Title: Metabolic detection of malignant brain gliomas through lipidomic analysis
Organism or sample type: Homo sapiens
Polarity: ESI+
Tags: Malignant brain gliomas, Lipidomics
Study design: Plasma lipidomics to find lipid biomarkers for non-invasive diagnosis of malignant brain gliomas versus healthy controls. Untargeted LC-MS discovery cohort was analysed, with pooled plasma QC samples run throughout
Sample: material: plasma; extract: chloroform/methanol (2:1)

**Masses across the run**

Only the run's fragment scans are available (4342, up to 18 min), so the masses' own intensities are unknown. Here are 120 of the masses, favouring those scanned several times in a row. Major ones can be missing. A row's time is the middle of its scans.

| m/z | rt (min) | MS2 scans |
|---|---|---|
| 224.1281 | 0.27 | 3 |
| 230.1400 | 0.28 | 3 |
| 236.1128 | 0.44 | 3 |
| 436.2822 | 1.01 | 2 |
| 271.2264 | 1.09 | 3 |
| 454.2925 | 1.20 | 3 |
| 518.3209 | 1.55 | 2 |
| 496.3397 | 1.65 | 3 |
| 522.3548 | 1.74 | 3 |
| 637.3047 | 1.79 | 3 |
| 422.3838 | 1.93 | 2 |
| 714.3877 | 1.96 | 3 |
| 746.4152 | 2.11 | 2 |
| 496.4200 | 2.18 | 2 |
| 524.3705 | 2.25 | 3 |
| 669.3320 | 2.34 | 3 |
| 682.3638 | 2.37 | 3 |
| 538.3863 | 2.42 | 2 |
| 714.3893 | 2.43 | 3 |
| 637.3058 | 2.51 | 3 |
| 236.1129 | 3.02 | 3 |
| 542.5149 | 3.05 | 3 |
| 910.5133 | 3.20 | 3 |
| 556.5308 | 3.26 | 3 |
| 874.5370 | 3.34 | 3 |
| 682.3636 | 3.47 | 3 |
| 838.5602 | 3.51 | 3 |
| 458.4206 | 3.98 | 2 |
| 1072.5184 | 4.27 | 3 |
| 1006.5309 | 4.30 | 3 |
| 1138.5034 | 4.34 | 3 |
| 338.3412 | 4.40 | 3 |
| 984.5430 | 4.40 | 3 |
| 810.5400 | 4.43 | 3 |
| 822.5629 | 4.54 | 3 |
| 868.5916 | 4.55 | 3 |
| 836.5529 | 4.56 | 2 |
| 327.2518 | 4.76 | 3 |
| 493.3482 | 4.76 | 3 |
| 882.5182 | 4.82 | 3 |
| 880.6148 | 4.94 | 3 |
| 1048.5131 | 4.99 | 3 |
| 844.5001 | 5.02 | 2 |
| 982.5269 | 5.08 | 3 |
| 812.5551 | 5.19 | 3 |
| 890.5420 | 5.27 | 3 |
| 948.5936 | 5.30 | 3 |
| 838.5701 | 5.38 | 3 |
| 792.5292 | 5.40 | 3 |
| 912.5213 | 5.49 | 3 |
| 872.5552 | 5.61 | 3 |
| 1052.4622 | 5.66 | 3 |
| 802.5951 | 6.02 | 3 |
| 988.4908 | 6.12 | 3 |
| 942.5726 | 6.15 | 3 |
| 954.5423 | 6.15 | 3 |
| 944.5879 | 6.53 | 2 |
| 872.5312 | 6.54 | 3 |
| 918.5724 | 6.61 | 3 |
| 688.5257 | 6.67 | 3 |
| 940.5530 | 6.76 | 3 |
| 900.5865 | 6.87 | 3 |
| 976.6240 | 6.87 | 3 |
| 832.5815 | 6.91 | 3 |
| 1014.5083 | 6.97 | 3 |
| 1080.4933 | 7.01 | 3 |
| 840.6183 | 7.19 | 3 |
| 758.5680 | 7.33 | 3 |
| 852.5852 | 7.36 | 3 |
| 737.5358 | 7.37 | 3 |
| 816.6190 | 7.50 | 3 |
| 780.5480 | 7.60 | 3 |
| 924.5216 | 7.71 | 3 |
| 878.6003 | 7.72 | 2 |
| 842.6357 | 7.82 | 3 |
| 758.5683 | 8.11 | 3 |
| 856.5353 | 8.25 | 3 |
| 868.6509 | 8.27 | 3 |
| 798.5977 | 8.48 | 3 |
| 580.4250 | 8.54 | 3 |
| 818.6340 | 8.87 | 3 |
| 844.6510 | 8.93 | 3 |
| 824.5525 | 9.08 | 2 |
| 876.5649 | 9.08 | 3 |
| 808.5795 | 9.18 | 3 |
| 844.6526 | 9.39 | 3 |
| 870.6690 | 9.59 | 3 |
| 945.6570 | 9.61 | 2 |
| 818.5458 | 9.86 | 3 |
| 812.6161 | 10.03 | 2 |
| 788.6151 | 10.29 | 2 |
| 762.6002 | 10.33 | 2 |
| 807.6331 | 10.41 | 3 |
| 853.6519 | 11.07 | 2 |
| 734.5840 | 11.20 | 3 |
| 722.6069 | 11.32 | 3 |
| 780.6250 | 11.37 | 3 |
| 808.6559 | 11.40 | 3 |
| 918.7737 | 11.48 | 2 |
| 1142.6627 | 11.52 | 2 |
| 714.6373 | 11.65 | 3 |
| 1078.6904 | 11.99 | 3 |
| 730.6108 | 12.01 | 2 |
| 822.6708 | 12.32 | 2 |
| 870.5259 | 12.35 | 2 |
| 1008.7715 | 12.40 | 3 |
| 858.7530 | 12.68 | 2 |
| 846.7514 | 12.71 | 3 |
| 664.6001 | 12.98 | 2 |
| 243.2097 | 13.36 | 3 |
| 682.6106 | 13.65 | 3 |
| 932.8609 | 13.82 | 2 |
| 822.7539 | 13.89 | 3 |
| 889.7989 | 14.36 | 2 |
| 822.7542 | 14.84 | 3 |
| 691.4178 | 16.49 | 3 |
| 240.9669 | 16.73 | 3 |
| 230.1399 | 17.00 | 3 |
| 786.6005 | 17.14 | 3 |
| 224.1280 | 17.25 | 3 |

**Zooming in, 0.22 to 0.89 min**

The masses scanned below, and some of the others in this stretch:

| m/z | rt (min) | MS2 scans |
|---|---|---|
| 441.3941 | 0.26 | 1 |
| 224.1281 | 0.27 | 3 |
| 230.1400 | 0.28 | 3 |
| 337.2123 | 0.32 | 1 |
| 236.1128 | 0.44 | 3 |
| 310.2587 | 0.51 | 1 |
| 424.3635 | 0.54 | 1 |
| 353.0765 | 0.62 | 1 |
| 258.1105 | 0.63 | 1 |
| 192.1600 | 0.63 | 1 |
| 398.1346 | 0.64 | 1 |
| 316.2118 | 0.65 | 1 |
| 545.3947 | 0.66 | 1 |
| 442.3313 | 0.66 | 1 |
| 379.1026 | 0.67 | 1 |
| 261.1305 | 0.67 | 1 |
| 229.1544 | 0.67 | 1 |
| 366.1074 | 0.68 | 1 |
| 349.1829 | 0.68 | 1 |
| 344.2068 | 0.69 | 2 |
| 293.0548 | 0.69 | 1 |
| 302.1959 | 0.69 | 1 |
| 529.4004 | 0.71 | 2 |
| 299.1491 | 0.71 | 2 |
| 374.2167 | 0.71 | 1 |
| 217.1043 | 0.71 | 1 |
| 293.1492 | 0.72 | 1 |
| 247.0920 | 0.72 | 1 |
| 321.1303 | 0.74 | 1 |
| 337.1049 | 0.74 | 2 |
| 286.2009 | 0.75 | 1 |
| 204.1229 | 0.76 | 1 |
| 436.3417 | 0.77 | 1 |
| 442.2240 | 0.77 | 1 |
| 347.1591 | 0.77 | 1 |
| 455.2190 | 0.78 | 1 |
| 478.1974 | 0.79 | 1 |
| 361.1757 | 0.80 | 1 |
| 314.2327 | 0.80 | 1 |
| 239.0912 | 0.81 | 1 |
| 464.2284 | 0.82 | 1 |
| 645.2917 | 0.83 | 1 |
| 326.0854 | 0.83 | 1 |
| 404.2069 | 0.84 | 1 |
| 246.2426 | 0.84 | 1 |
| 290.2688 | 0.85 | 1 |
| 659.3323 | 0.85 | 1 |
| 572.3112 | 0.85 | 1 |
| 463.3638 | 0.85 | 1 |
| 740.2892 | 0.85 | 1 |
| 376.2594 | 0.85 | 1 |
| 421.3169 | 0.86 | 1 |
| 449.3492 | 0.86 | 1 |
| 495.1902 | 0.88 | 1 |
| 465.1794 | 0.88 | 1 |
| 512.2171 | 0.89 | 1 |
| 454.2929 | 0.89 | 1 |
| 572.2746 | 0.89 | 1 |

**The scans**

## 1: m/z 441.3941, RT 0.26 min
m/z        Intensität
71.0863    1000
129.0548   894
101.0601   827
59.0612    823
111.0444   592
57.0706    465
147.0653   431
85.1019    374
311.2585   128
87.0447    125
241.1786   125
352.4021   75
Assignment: Ion C27H53O4+, likely [M+H]+ of C27H52O4; structure open. Class: Fatty Acyls.
Structure candidates for C27H52O4 [M+H]+, most likely first: CCCCCCCCCCCCCOC(=O)CCCCC(=O)OCCCCCCCC (in silico): 14% | not listed: 86%
Annotated peaks: 57.0706 C4H9+ | 71.0863 C5H11+ | 85.1019 C6H13+ | 87.0447 C4H7O2+ | 101.0601 C5H9O2+ | 111.0444 C6H7O2+ | 129.0548 C6H9O3+ | 147.0653 C6H11O4+ | 311.2585 C19H35O3+

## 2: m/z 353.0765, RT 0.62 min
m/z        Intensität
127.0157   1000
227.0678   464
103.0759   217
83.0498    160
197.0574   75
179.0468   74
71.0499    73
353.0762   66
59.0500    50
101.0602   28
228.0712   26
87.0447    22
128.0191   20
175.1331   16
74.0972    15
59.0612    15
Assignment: Ion C9H23O10P2+, likely [M+H]+ of C9H22O10P2; structure open.
Structure candidates for C9H22O10P2 [M+H]+, most likely first: COP(=O)(OC)OCC(CO)(CO)COP(=O)(OC)OC (in silico): 21% | not listed: 79%
Annotated peaks: 59.0500 C3H7O+ | 71.0499 C4H7O+ | 83.0498 C5H7O+ | 103.0759 C5H11O2+ | 127.0157 C2H8O4P+ | 179.0468 C6H12O4P+ | 197.0574 C6H14O5P+ | 227.0678 C7H16O6P+ | 353.0762 C9H23O10P2+ precursor

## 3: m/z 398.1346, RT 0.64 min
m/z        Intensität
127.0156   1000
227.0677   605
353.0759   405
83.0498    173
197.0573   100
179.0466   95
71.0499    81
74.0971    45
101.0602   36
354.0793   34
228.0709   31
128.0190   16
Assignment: Ion C11H30NO10P2+, likely [M+NH4]+ of C11H26O10P2; structure open.
Structure candidates for C11H26O10P2 [M+NH4]+, most likely first: CCOP(=O)(OCC)OCC(CO)(CO)COP(=O)(OC)OC (in silico): 22% | not listed: 78%
Annotated peaks: 71.0499 C4H7O+ | 83.0498 C5H7O+ | 127.0156 C2H8O4P+ | 179.0466 C6H12O4P+ | 197.0573 C6H14O5P+ | 227.0677 C7H16O6P+ | 353.0759 C9H23O10P2+ (C2H7N lost)

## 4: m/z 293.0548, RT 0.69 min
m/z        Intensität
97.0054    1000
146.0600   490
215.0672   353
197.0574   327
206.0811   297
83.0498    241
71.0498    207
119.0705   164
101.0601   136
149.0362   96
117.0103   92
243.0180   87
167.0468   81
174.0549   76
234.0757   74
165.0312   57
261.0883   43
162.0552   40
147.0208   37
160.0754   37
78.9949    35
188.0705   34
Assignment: Ion C7H19O8P2+, likely [M+H]+ of C7H18O8P2; structure open.
Structure candidates for C7H18O8P2 [M+H]+, most likely first: CP(=O)(O)OCC(CO)(CO)COP(C)(=O)O: 46% | not listed: 54%
Annotated peaks: 71.0498 C4H7O+ | 83.0498 C5H7O+ | 97.0054 CH6O3P+ | 101.0601 C5H9O2+ | 119.0705 C5H11O3+ | 149.0362 C5H10O3P+ | 165.0312 C5H10O4P+ | 167.0468 C5H12O4P+ | 197.0574 C6H14O5P+ (CH5O3P lost) | 243.0180 C6H13O6P2+

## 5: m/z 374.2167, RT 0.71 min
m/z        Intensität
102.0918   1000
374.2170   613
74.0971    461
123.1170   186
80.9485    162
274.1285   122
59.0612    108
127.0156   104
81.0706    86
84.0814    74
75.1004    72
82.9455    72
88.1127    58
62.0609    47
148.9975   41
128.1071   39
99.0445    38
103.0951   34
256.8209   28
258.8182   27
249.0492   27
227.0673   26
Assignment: Ion C18H32NO7+, likely [M+H]+ of C18H31NO7; structure open.
Annotated peaks: 62.0609 C2H8NO+ | 74.0971 C4H12N+ | 81.0706 C6H9+ | 84.0814 C5H10N+ | 88.1127 C5H14N+ | 102.0918 C5H12NO+ | 123.1170 C9H15+ | 274.1285 C12H20NO6+ | 374.2170 C18H32NO7+ precursor

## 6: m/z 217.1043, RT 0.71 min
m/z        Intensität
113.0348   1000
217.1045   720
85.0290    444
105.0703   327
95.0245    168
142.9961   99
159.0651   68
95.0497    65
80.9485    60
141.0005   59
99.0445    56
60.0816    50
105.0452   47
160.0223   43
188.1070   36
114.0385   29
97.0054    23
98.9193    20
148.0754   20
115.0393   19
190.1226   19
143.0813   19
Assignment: Small ions: 105.0703 C8H9+. No confident formula. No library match.

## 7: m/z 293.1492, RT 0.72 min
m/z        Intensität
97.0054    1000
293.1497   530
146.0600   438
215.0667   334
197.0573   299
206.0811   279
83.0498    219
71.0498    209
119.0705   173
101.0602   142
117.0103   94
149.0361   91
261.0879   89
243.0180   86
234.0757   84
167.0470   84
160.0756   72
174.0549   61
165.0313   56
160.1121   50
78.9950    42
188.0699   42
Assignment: Probably not a sample metabolite as such: calcium adduct ion, CaC9H25N4O4+.

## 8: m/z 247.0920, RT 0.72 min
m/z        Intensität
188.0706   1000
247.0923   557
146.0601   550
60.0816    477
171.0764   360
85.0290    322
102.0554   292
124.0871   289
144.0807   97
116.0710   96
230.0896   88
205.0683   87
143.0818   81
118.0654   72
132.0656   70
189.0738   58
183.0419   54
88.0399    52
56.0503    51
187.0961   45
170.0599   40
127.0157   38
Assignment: Small ions: 132.0656 C5H10NO3+, 118.0654 C8H8N+, 116.0710 C5H10NO2+, 102.0554 C4H8NO2+, 88.0399 C3H6NO2+, 85.0290 C4H5O2+, 60.0816 C3H10N+, 56.0503 C3H6N+. Possible markers: 85.0290 (the acylcarnitine marker). No confident formula. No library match.

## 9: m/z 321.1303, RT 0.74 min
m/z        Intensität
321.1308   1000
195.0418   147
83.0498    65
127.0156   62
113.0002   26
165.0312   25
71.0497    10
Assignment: Ion C15H22NaO6+, likely [M+Na]+ of C15H22O6; structure open. This ion alone may not settle the call.
Annotated peaks: 71.0497 C4H7O+ | 83.0498 C5H7O+ | 127.0156 C7H4NaO+ | 321.1308 C15H22NaO6+ precursor

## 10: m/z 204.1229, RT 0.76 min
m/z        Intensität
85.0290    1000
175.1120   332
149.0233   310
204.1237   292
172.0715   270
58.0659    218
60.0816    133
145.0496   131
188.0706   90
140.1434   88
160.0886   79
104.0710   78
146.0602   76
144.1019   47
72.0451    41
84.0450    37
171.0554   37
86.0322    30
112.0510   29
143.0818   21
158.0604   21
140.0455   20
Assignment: [M]+ of C9H18NO4; a weak lead is Acetylcarnitine, CC(=O)OC(CC(=O)O)C[N+](C)(C)C or something close to it.
Annotated peaks: 58.0659 C3H8N+ | 60.0816 C3H10N+ | 72.0451 C3H6NO+ | 85.0290 C4H5O2+ | 104.0710 C4H10NO2+ | 144.1019 C7H14NO2+ (C2H4O2 lost) | 145.0496 C6H9O4+ (C3H9N lost) | 204.1237 C9H18NO4+ precursor

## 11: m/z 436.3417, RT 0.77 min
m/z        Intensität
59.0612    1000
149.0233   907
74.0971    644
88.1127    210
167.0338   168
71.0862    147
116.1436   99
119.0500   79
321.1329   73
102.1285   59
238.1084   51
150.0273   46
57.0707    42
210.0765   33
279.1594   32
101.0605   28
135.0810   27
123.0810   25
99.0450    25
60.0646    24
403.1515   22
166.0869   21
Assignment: Composition C26H46NO4+; not identified further. Class: Benzene and substituted derivatives.
Annotated peaks: 57.0707 C4H9+ | 71.0862 C5H11+ | 119.0500 C8H7O+ | 149.0233 C8H5O3+ | 167.0338 C8H7O4+ | 238.1084 C12H16NO4+

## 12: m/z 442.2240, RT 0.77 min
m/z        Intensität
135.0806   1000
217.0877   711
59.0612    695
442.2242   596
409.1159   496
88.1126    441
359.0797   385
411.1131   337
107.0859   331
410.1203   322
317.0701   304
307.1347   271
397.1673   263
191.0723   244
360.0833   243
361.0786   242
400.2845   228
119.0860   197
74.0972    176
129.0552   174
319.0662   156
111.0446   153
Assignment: Neutral losses: C2H7N to 397.1673. Small ions: 119.0860 C9H11+, 107.0859 C8H11+, 88.1126 C5H14N+, 74.0972 C4H12N+, 59.0612 C2H7N2+. No confident formula. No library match.

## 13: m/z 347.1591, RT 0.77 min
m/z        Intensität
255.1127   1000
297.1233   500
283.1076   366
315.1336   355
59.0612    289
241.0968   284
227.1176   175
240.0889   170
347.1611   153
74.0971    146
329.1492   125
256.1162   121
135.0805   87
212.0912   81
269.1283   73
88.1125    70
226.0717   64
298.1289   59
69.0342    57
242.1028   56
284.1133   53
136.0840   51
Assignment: Ion C18H23N2O5+, likely [M+H]+ of C18H22N2O5; structure open. A better scan would help confirm this.
Annotated peaks: 59.0612 C2H7N2+ | 69.0342 C4H5O+ | 74.0971 C4H12N+ | 88.1125 C5H14N+ | 135.0805 C9H11O+ | 212.0912 C10H14NO4+ | 226.0717 C10H12NO5+ | 227.1176 C14H15N2O+ | 240.0889 C11H14NO5+ | 241.0968 C14H13N2O2+ | 255.1127 C15H15N2O2+ (C3H8O3 lost) | 269.1283 C16H17N2O2+ (C2H6O3 lost) | 283.1076 C16H15N2O3+ | 297.1233 C17H17N2O3+ | 315.1336 C17H19N2O4+ (CH4O lost) | 329.1492 C18H21N2O4+ (H2O lost) | 347.1611 C18H23N2O5+ precursor

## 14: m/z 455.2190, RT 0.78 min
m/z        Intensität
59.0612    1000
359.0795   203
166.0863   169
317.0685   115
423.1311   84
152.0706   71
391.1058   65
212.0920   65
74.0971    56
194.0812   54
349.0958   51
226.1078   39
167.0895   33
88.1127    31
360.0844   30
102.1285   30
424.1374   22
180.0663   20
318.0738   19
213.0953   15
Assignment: Small ions: 74.0971 C4H12N+, 59.0612 C2H7N2+. No confident formula. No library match.

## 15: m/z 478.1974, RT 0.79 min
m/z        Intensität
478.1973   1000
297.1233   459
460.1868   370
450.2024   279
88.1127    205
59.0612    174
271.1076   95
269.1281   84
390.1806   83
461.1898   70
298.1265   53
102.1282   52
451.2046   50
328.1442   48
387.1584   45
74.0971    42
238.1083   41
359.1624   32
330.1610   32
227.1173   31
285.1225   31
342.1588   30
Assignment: Neutral losses: H2O to 460.1868, CO to 450.2024. Formula candidates: C26H28N3O6+ 0.74; C23H29FN3O7+ 0.11; C21H33N3NaO6S+ 0.08. The first would be C26H27N3O6 as [M+H]+. If C26H28N3O6+: assigned ions: 460.1868 C26H26N3O5+, 450.2024 C25H28N3O5+, 390.1806 C23H24N3O3+, 330.1610 C21H20N3O+, 328.1442 C21H18N3O+, 297.1233 C17H17N2O3+, 285.1225 C16H17N2O3+, 271.1076 C15H15N2O3+, 269.1281 C16H17N2O2+, 238.1083 C12H16NO4+, 227.1173 C14H15N2O+, 102.1282 C6H16N+, 88.1127 C5H14N+, 74.0971 C4H12N+, 59.0612 C2H7N2+. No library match.

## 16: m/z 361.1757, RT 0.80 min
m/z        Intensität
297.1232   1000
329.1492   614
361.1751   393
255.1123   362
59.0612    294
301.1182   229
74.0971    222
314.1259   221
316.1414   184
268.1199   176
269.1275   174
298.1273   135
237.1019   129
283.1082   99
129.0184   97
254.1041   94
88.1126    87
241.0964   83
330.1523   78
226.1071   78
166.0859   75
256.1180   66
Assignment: Ion C19H25N2O5+, likely [M+H]+ of C19H24N2O5; structure open. A better scan would help confirm this.
Annotated peaks: 59.0612 C2H7N2+ | 74.0971 C4H12N+ | 88.1126 C5H14N+ | 129.0184 C5H5O4+ | 166.0859 C9H12NO2+ | 226.1071 C11H16NO4+ | 241.0964 C14H13N2O2+ | 254.1041 C12H16NO5+ | 255.1123 C15H15N2O2+ | 268.1199 C13H18NO5+ (C6H7N lost) | 269.1275 C16H17N2O2+ (C3H8O3 lost) | 283.1082 C16H15N2O3+ | 297.1232 C17H17N2O3+ | 301.1182 C16H17N2O4+ (C3H8O lost) | 329.1492 C18H21N2O4+ (CH4O lost) | 361.1751 C19H25N2O5+ precursor

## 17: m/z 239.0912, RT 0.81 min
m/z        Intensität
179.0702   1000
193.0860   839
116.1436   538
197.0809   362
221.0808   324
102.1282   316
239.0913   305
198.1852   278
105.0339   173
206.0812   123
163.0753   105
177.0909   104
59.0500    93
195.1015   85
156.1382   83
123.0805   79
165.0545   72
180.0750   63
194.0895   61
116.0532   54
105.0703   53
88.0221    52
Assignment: Best ion formula, uncertain: C12H15O5+.
Annotated peaks: 59.0500 C3H7O+ | 105.0339 C7H5O+ | 105.0703 C8H9+ | 123.0805 C8H11O+ | 163.0753 C10H11O2+ (C2H4O3 lost) | 165.0545 C9H9O3+ (C3H6O2 lost) | 177.0909 C11H13O2+ (CH2O3 lost) | 179.0702 C10H11O3+ (C2H4O2 lost) | 193.0860 C11H13O3+ (CH2O2 lost) | 195.1015 C11H15O3+ (CO2 lost) | 197.0809 C10H13O4+ (C2H2O lost) | 221.0808 C12H13O4+ (H2O lost) | 239.0913 C12H15O5+ precursor

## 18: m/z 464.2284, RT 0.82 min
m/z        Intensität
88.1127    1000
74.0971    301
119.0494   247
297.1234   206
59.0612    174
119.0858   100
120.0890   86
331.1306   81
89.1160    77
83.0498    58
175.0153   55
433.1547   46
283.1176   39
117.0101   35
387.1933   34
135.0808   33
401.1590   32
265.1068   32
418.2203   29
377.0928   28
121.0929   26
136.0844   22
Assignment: Small ions: 119.0858 C9H11+, 88.1127 C5H14N+, 74.0971 C4H12N+, 59.0612 C2H7N2+. Formula candidates: C25H30N5O4+ 0.20. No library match.

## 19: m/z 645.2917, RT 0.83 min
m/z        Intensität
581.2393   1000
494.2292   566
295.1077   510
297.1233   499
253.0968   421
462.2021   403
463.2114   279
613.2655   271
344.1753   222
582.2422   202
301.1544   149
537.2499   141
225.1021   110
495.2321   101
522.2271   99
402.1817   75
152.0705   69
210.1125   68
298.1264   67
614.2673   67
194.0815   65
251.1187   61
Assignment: Ion C35H41N4O8+, likely [M+H]+ of C35H40N4O8; structure open.
Structure candidates for C35H40N4O8 [M+H]+, most likely first: C=CC1=C(C)C(=C(OC)c2[nH]c(C(OC)c3[nH]c(C=C4NC(=O)C(C)=C4C=C)c(C)c3CCC(=O)O)c(CCC(=O)O)c2C)NC1=O: 19% | not listed: 81%
Annotated peaks: 152.0705 C8H10NO2+ | 194.0815 C10H12NO3+ | 210.1125 C11H16NO3+ | 225.1021 C14H13N2O+ | 251.1187 C16H15N2O+ | 253.0968 C15H13N2O2+ | 295.1077 C17H15N2O3+ | 297.1233 C17H17N2O3+ | 301.1544 C17H21N2O3+ | 344.1753 C22H22N3O+ | 402.1817 C24H24N3O3+ | 462.2021 C26H28N3O5+ | 494.2292 C27H32N3O6+ | 581.2393 C33H33N4O6+ | 613.2655 C34H37N4O7+ (CH4O lost)

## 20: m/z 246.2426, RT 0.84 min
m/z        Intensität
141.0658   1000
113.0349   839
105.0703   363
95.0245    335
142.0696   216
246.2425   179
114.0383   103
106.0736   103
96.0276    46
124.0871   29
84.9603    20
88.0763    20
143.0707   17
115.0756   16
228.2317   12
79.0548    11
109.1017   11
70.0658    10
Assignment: Composition C14H32NO2+; not identified further. A better scan would help confirm this. Much of the strong signal is not assigned to this ion.

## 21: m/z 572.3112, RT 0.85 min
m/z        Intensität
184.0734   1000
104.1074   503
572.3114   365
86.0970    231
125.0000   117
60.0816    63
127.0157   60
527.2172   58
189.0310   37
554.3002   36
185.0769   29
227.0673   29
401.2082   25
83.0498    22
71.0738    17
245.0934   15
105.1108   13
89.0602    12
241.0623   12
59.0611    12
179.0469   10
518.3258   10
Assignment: Small ions: 104.1074 C5H14NO+, 86.0970 C5H12N+, 60.0816 C3H10N+. Possible markers: 104.1074 (choline). No confident formula. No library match.

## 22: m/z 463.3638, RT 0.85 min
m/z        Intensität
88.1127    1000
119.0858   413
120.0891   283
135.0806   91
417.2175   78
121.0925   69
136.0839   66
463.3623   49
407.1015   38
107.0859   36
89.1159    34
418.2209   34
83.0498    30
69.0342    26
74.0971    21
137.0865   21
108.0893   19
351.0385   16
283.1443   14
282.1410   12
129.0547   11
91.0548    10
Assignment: Small ions: 119.0858 C9H11+, 88.1127 C5H14N+. Formula candidates: C26H47N4O3+ 0.22. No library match.

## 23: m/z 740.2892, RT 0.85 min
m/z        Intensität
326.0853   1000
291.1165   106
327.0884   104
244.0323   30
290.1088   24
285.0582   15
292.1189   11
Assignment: Formula candidates: C38H46NO14+ 0.13. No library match.

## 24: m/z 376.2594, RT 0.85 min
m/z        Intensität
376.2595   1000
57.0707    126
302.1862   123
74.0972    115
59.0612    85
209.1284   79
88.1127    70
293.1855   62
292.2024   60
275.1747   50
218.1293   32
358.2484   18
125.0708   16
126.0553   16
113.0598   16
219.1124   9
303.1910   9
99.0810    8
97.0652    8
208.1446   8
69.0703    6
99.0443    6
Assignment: Composition C21H34N3O3+; not identified further. Class: Benzene and substituted derivatives.
Annotated peaks: 57.0707 C4H9+ | 59.0612 C2H7N2+ | 69.0703 C5H9+ | 74.0972 C4H12N+ | 88.1127 C5H14N+ | 97.0652 C6H9O+ | 99.0443 C5H7O2+ | 99.0810 C6H11O+ | 113.0598 C6H9O2+ | 125.0708 C6H9N2O+ | 126.0553 C6H8NO2+ | 208.1446 C11H18N3O+ | 209.1284 C11H17N2O2+ | 218.1293 C12H16N3O+ | 219.1124 C12H15N2O2+ | 275.1747 C16H23N2O2+ | 292.2024 C16H26N3O2+ (C5H8O lost) | 293.1855 C16H25N2O3+ (C5H9N lost) | 302.1862 C17H24N3O2+ (C4H10O lost) | 358.2484 C21H32N3O2+ (H2O lost) | 376.2595 C21H34N3O3+ precursor

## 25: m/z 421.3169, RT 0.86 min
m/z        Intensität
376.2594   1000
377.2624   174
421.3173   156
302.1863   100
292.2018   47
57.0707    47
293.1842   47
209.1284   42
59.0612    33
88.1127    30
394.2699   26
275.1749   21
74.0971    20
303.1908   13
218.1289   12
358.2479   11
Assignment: Neutral losses: C2H7N to 376.2594. Formula candidates: C23H41N4O3+ 0.16. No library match.

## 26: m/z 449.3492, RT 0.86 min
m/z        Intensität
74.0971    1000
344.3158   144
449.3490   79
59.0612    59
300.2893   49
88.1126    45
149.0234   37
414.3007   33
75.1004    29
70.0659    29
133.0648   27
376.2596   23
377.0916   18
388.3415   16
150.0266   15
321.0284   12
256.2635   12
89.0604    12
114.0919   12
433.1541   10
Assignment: Small ions: 74.0971 C4H12N+, 59.0612 C2H7N2+. Formula candidates: C25H45N4O3+ 0.15. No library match.

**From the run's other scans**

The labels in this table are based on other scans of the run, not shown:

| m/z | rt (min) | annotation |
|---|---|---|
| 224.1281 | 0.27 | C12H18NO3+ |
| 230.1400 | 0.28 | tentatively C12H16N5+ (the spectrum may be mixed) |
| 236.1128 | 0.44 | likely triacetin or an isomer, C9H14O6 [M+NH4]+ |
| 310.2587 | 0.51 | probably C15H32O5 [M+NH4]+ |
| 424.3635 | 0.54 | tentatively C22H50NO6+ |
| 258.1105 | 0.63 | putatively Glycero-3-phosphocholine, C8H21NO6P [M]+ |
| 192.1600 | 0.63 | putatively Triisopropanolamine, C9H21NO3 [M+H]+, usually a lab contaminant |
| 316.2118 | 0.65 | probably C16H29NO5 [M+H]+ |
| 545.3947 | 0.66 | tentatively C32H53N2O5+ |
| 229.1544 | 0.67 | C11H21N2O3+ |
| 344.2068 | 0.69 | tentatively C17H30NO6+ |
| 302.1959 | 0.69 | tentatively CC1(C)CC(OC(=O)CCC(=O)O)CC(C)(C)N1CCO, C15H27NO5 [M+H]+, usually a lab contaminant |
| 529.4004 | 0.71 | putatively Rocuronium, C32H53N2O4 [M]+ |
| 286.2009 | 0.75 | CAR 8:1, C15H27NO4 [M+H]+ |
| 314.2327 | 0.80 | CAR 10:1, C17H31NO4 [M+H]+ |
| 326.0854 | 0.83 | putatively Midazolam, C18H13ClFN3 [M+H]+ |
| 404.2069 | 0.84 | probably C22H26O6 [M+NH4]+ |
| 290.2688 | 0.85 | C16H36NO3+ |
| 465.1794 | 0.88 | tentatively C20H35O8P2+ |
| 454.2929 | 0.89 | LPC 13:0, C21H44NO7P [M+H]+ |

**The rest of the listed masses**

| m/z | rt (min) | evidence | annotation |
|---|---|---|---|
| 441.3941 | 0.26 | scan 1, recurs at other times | probably C27H52O4 [M+H]+ (perhaps background, or a peak's tail) |
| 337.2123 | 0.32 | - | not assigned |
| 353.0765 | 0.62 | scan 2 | probably C9H22O10P2 [M+H]+ |
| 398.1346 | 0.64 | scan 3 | probably C11H26O10P2 [M+NH4]+ |
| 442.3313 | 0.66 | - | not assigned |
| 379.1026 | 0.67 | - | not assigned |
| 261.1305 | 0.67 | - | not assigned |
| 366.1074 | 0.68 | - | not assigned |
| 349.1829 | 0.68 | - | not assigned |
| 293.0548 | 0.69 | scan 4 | probably C7H18O8P2 [M+H]+ |
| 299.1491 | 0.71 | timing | probably [M+H]+ of the molecule that gives 321.1303 (C15H22O6) |
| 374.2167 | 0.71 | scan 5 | probably C18H31NO7 [M+H]+ |
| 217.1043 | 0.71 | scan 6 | not assigned |
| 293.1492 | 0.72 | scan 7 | probably a calcium adduct ion |
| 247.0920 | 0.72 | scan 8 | not assigned |
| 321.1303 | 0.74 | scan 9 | probably C15H22O6 [M+Na]+ |
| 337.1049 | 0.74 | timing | probably [M+K]+ of the molecule that gives 321.1303 (C15H22O6) |
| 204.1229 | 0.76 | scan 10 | tentatively Acetylcarnitine or an isomer, C9H18NO4 [M]+ |
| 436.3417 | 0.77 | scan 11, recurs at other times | C26H46NO4+ (perhaps background, or a peak's tail) |
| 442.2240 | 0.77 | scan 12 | not assigned |
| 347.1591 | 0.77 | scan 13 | probably C18H22N2O5 [M+H]+ |
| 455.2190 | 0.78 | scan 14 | not assigned |
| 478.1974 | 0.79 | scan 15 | not assigned |
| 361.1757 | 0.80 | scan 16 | probably C19H24N2O5 [M+H]+ |
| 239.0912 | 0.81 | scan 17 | tentatively C12H15O5+ |
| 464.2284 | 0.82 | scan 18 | not assigned |
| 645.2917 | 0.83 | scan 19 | probably C35H40N4O8 [M+H]+ |
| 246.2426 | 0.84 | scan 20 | probably C14H32NO2+ (the spectrum may be mixed) |
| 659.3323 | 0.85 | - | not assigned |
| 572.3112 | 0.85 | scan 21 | not assigned |
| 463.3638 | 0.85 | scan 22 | not assigned |
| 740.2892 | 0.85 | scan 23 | not assigned |
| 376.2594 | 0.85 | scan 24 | C21H34N3O3+ |
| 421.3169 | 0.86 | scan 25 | not assigned |
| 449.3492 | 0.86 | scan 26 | not assigned |
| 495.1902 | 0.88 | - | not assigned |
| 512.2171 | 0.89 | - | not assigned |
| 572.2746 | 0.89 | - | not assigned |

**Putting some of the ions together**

- At 0.74 min, 3 masses probably come from one molecule, C15H22O6: 321.1303 [M+Na]+, 299.1491 [M+H]+ and 337.1049 [M+K]+.